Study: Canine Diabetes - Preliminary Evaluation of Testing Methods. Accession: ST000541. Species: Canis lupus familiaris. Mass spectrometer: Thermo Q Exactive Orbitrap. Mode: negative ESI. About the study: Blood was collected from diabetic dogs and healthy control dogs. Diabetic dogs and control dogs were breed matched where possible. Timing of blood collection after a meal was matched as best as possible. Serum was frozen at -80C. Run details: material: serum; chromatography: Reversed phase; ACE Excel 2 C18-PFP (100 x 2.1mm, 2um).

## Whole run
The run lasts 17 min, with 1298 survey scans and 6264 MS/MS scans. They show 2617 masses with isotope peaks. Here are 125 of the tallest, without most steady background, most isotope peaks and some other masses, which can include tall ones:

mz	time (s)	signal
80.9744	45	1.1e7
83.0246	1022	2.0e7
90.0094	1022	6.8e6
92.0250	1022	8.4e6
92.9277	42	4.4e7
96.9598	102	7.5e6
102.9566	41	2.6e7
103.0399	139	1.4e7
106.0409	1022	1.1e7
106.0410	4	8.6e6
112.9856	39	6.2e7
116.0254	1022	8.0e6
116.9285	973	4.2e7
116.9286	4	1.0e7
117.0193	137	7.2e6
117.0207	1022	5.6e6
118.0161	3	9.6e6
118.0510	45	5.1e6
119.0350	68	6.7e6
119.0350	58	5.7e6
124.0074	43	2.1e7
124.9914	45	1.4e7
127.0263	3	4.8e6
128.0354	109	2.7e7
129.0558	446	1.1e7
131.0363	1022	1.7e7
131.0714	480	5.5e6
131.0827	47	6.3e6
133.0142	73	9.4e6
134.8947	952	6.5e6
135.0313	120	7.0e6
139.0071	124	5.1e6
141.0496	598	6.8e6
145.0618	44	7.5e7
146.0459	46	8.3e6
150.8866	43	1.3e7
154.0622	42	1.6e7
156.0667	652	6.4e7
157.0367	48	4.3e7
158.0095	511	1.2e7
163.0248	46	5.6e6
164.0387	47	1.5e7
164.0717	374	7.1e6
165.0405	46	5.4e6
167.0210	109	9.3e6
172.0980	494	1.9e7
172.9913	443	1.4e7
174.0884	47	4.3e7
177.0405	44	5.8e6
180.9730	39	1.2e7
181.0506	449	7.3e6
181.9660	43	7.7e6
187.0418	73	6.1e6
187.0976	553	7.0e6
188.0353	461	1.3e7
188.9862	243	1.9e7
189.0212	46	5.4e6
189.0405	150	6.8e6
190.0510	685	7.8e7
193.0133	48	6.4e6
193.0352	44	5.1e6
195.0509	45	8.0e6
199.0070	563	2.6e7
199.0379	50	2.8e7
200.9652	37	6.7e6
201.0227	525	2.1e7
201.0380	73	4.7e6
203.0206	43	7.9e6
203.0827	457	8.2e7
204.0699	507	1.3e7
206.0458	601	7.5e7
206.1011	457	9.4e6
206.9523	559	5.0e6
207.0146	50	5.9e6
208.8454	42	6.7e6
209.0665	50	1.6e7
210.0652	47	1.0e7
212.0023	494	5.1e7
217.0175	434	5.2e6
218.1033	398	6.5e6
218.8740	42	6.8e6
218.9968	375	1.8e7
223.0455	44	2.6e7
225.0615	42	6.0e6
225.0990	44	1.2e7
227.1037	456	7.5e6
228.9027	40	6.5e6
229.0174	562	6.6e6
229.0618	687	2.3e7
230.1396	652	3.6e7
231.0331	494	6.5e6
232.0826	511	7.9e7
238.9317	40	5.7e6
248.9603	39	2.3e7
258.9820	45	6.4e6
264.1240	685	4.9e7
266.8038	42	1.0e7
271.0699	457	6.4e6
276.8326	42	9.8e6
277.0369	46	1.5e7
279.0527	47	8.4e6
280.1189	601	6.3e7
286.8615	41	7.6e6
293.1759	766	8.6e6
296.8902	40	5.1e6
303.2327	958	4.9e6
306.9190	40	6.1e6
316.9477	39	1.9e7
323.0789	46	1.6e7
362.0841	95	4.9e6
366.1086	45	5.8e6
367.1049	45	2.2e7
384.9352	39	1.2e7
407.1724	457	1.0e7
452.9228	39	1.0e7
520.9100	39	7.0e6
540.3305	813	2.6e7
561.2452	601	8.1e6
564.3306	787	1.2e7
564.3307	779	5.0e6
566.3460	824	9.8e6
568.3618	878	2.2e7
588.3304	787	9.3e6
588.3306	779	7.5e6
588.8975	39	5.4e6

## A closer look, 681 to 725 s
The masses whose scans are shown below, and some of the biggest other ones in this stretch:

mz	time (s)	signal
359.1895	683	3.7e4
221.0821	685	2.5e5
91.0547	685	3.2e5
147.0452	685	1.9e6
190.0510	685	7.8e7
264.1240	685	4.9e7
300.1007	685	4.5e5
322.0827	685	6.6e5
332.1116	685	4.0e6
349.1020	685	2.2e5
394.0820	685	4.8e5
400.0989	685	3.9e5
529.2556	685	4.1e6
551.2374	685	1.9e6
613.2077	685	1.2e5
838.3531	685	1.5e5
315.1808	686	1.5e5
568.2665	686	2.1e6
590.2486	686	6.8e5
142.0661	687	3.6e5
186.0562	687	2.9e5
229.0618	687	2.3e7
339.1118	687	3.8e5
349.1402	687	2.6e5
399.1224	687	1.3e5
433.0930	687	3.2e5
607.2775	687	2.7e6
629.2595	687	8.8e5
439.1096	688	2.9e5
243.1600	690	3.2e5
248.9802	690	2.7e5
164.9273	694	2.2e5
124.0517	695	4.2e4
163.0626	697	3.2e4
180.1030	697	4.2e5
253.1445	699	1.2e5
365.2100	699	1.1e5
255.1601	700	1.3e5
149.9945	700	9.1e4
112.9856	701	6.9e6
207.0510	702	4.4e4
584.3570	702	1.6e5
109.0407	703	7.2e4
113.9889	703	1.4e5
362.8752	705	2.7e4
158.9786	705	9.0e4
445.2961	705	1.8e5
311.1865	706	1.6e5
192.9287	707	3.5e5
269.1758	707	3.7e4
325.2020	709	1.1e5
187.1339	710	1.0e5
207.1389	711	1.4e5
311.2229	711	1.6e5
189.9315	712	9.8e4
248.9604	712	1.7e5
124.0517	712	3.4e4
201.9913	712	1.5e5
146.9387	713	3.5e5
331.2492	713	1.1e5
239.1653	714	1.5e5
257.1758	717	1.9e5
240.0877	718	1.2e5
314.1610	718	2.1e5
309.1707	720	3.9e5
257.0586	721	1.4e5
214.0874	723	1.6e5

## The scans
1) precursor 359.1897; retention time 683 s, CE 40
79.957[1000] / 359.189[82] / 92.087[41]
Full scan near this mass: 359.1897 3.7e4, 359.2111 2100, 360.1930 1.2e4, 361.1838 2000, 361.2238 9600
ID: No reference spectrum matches. Formula candidates: C18H31O5S- 0.10.

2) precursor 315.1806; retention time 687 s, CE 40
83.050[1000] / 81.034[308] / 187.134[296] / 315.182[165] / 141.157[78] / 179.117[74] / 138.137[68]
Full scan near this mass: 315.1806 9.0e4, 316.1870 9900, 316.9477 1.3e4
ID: C16H27O6-; most likely C16H28O6 as [M-H]-. No structure assigned. (p = 0.98).
Peak assignments: m/z 81.034 C5H5O-; m/z 83.050 C5H7O-; m/z 187.134 C10H19O3-; m/z 315.182 C16H27O6- (precursor)
Candidates for C16H28O6 [M-H]-, with the chance of each: O=C(O)CCCCCCCCCOC(=O)CCCCC(=O)O (in silico): 0.16; not listed: 0.84

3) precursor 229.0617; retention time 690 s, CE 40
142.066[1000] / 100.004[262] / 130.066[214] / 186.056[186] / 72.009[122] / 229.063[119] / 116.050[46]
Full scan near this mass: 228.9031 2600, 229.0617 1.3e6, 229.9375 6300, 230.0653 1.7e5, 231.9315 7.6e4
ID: C12H9N2O3-; most likely C12H10N2O3 as [M-H]-. No structure assigned. (p = 0.99). Likely class: Indoles and derivatives.
Peak assignments: m/z 72.009 C2H2NO2-; m/z 100.004 C3H2NO3-; m/z 116.050 C8H6N-; m/z 130.066 C9H8N-; m/z 142.066 C10H8N-; m/z 186.056 C11H8NO2-; m/z 229.063 C12H9N2O3- (precursor)
Candidates for C12H10N2O3 [M-H]-, with the chance of each: 3-(1H-indol-3-yl)-2-isocyanatopropanoic acid, O=C=NC(Cc1c[nH]c2ccccc12)C(=O)O: 0.48; O=c1[nH]c(Cc2c[nH]c3ccccc23)c(O)o1 (in silico): 0.03; 5-hydroxy-4-(1H-indol-2-ylmethyl)-3H-1,3-oxazol-2-one, O=c1[nH]c(Cc2cc3ccccc3[nH]2)c(O)o1: 0.03; not listed: 0.46

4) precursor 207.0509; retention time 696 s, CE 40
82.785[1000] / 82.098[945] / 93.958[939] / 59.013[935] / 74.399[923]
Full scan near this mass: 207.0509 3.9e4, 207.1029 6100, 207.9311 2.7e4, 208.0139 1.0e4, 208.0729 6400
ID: Tentative composition C7H11O7-. Some main peaks are unassigned, so the spectrum may be mixed.

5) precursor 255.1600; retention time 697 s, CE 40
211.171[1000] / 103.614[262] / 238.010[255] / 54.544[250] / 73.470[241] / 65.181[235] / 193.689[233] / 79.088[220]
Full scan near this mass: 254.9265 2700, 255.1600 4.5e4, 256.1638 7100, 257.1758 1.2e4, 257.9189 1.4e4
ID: The ion is C14H23O4-. Some main peaks are unassigned, so the spectrum may be mixed.

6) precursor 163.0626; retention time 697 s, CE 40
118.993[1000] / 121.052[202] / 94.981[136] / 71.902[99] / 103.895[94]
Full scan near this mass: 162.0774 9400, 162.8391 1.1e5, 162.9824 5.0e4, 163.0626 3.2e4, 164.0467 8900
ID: Tentative composition C7H7N4O-. Another ion of the same compound would help confirm this. The spectrum may be mixed.

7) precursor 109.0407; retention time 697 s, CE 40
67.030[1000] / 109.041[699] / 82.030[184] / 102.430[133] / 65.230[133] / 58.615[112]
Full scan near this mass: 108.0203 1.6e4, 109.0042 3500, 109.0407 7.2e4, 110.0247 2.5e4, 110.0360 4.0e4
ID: C5H5N2O-; most likely C5H6N2O as [M-H]-. No structure assigned. (p = 0.98).
Peak assignments: m/z 67.030 C3H3N2-; m/z 82.030 C4H4NO-; m/z 109.041 C5H5N2O- (precursor)
Candidates for C5H6N2O [M-H]-, with the chance of each: N-[(Z)-2-cyanoethenyl]acetamide, CC(=O)NC=CC#N: 0.31; N-(1-cyanoethenyl)acetamide, C=C(C#N)NC(C)=O: 0.12; 1-Acetylimidazole, CC(=O)n1ccnc1: 0.04; not listed: 0.53

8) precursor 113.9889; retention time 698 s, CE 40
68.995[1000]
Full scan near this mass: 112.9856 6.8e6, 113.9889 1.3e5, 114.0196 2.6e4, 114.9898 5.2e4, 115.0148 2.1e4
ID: [M-H]- of C2HF3O2, probably Trifluoroacetic acid, O=C(O)C(F)(F)F. (p = 0.77) Likely class: Carboxylic acids and derivatives. What was isolated is the M+1 isotope of that ion.

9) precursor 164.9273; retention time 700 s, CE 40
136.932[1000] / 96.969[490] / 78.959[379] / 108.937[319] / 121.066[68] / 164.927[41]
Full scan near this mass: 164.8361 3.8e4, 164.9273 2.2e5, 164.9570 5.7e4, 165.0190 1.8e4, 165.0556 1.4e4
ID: Reads as inorganic or metal-containing ion. (p = 0.80)

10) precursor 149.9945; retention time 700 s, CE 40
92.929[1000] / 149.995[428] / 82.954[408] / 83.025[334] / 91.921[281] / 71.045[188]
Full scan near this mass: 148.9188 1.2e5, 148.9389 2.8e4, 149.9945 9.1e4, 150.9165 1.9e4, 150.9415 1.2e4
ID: Reads as inorganic or metal-containing ion. (p = 0.80)

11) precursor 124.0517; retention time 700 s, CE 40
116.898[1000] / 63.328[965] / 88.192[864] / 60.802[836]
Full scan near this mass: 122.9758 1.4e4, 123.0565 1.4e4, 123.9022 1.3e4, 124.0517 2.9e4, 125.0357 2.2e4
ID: Tentative composition C5H6N3O-. A better scan would help confirm this. Some main peaks are unassigned, so the spectrum may be mixed.

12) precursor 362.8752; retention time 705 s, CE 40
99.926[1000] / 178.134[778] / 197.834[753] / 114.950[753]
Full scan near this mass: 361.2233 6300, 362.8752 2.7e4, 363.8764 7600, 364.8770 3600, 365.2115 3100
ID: Reads as inorganic or metal-containing ion. (p = 0.65)

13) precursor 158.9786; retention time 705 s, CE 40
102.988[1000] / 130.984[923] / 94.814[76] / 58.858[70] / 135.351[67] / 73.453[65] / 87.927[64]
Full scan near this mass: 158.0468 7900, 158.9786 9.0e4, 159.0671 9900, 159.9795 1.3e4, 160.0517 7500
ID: Reads as magnesium adduct ion (MgC3H3O6-). A better scan would help confirm this. (p = 0.84)

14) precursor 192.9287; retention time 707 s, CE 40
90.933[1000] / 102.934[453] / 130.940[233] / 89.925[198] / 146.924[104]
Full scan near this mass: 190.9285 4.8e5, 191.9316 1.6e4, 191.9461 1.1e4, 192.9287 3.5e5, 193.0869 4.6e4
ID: Reads as inorganic or metal-containing ion. (p = 0.80)

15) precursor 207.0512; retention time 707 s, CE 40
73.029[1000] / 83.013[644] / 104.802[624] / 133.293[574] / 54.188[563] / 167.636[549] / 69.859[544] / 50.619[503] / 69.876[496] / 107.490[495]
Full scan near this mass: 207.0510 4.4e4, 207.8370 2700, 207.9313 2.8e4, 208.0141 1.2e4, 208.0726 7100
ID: The ion is C7H11O7-. A better scan would help confirm this. Some main peaks are unassigned, so the spectrum may be mixed.

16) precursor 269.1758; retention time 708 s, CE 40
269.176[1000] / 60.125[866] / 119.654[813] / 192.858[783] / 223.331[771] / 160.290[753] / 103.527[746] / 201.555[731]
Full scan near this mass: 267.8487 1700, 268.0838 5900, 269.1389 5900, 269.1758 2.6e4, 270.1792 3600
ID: The ion is C15H25O4-. A better scan would help confirm this. Some main peaks are unassigned, so the spectrum may be mixed.

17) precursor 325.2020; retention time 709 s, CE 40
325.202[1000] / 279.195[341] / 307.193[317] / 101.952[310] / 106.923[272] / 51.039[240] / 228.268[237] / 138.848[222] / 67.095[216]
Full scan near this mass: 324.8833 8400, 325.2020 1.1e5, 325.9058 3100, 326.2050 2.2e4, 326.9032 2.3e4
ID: The ion is C18H29O5-.

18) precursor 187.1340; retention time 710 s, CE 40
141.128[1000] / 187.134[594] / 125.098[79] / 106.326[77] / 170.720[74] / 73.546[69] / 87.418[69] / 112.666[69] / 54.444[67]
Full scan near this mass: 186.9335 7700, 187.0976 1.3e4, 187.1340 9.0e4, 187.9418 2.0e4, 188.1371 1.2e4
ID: The ion is C10H19O3-. (p = 1.00).
Peak assignments: m/z 125.098 C8H13O-; m/z 141.128 C9H17O-; m/z 187.134 C10H19O3- (precursor)

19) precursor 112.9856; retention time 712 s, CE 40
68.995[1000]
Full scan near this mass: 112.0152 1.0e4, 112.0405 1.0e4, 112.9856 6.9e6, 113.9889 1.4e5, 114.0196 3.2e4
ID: [M-H]- of C2HF3O2, probably Trifluoroacetic acid, O=C(O)C(F)(F)F. (p = 0.81).
Peak assignments: m/z 68.995 CF3-
Candidates for C2HF3O2 [M-H]-, with the chance of each: Trifluoroacetic acid, O=C(O)C(F)(F)F: 0.81; not listed: 0.19

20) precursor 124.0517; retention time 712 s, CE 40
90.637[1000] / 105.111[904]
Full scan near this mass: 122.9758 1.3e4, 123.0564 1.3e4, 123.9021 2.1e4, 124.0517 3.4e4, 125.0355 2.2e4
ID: The ion is C5H6N3O-. A better scan would help confirm this.

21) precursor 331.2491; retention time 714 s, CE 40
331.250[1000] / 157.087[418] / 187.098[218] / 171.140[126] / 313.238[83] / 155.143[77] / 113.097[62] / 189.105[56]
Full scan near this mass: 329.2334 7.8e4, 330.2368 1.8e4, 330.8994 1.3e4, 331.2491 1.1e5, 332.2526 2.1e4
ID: C18H35O5-; most likely C18H36O5 as [M-H]-. No structure assigned. (p = 0.98).
Peak assignments: m/z 113.097 C7H13O-; m/z 155.143 C10H19O-; m/z 157.087 C8H13O3-; m/z 187.098 C9H15O4-; m/z 313.238 C18H33O4-; m/z 331.250 C18H35O5- (precursor)

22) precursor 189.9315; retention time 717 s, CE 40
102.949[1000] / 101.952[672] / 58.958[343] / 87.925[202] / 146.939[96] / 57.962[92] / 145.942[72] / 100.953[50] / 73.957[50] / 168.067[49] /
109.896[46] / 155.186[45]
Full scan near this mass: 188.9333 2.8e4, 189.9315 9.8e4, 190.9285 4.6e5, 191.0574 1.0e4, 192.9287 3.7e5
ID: Reads as inorganic or metal-containing ion. (p = 0.80)

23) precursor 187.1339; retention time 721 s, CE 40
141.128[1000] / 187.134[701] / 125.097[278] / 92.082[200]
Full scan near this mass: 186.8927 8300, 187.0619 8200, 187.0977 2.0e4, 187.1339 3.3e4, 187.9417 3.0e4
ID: The ion is C10H19O3-. (p = 1.00).
Peak assignments: m/z 125.097 C8H13O-; m/z 141.128 C9H17O-; m/z 187.134 C10H19O3- (precursor)

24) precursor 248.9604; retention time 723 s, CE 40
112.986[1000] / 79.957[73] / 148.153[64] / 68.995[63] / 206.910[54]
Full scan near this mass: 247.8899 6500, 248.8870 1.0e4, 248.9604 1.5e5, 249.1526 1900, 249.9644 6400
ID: Reads as inorganic or metal-containing ion. A better scan would help confirm this. (p = 0.78)

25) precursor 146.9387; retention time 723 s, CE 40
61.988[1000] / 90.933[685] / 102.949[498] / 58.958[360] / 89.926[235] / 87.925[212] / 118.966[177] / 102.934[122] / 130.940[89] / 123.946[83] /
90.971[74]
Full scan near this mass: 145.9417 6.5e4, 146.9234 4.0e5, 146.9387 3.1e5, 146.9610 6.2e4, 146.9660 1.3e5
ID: Reads as inorganic or metal-containing ion. (p = 0.80) The spectrum may be mixed.

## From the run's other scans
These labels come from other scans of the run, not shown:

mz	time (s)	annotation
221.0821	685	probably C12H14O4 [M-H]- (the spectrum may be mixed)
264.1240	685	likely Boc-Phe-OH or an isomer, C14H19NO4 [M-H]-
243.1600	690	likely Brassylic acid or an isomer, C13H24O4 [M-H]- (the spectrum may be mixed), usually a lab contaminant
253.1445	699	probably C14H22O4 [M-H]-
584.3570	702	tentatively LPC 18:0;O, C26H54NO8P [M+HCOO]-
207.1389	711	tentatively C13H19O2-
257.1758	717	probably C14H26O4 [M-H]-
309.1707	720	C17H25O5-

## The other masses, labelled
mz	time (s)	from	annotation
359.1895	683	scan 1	no label
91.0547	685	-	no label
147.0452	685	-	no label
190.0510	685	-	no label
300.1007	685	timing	probably [M+Cl]- of the molecule that gives 264.1240 (likely Boc-Phe-OH or an isomer)
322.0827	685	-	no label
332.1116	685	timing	probably [M-H+HCOONa]- of the molecule that gives 264.1240 (likely Boc-Phe-OH or an isomer)
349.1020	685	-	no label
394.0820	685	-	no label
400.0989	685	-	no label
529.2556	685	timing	probably [2M-H]- of the molecule that gives 264.1240 (likely Boc-Phe-OH or an isomer)
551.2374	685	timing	probably [2M+Na-2H]- of the molecule that gives 264.1240 (likely Boc-Phe-OH or an isomer)
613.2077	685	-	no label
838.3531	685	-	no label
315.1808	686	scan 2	probably C16H28O6 [M-H]-
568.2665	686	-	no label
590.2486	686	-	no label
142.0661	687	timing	probably an in-source fragment of the molecule that gives 229.0618 (C12H10N2O3)
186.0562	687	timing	probably an in-source fragment of the molecule that gives 229.0618 (C12H10N2O3)
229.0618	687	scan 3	probably C12H10N2O3 [M-H]-
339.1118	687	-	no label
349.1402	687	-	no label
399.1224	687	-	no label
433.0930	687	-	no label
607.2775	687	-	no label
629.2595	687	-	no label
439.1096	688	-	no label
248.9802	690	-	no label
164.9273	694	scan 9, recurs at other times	probably an inorganic or metal-containing ion (perhaps background, or a peak's tail)
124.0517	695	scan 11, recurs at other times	tentatively C5H6N3O- (the spectrum may be mixed) (perhaps background, or a peak's tail)
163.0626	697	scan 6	tentatively C7H7N4O- (the spectrum may be mixed)
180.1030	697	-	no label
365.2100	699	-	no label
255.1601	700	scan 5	probably C14H23O4- (the spectrum may be mixed)
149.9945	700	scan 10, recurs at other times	probably an inorganic or metal-containing ion (perhaps background, or a peak's tail)
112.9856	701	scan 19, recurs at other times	likely Trifluoroacetic acid, C2HF3O2 [M-H]-, usually a lab contaminant (perhaps background, or a peak's tail)
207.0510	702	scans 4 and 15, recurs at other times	tentatively C7H11O7- (the spectrum may be mixed) (perhaps background, or a peak's tail)
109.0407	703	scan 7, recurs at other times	probably C5H6N2O [M-H]- (perhaps background, or a peak's tail)
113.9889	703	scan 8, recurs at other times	perhaps an isotope peak of C2F3O2- (perhaps background, or a peak's tail)
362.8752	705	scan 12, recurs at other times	probably an inorganic or metal-containing ion (perhaps background, or a peak's tail)
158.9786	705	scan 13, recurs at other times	probably a magnesium adduct ion (perhaps background, or a peak's tail)
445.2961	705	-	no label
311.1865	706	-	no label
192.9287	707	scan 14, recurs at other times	probably an inorganic or metal-containing ion (perhaps background, or a peak's tail)
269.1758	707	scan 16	probably C15H25O4- (the spectrum may be mixed)
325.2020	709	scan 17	probably C18H29O5-
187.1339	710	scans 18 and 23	C10H19O3-
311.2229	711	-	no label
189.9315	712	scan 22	probably an inorganic or metal-containing ion
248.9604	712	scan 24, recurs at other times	probably an inorganic or metal-containing ion (perhaps background, or a peak's tail)
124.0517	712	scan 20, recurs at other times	probably C5H6N3O- (perhaps background, or a peak's tail)
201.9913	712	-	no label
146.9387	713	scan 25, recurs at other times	probably an inorganic or metal-containing ion (perhaps background, or a peak's tail)
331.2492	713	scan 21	probably C18H36O5 [M-H]-
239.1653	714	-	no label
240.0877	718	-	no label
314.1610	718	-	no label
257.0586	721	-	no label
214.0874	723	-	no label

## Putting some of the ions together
- At 685 s, 5 masses probably come from one molecule, likely Boc-Phe-OH or an isomer (C14H19NO4): 264.1240 [M-H]-, 300.1007 [M+Cl]-, 332.1116 [M-H+HCOONa]-, 529.2556 [2M-H]- and 551.2374 [2M+Na-2H]-.
- At 687 s, 3 masses probably come from one molecule, C12H10N2O3: 229.0618 [M-H]-, 142.0661 fragment and 186.0562 fragment.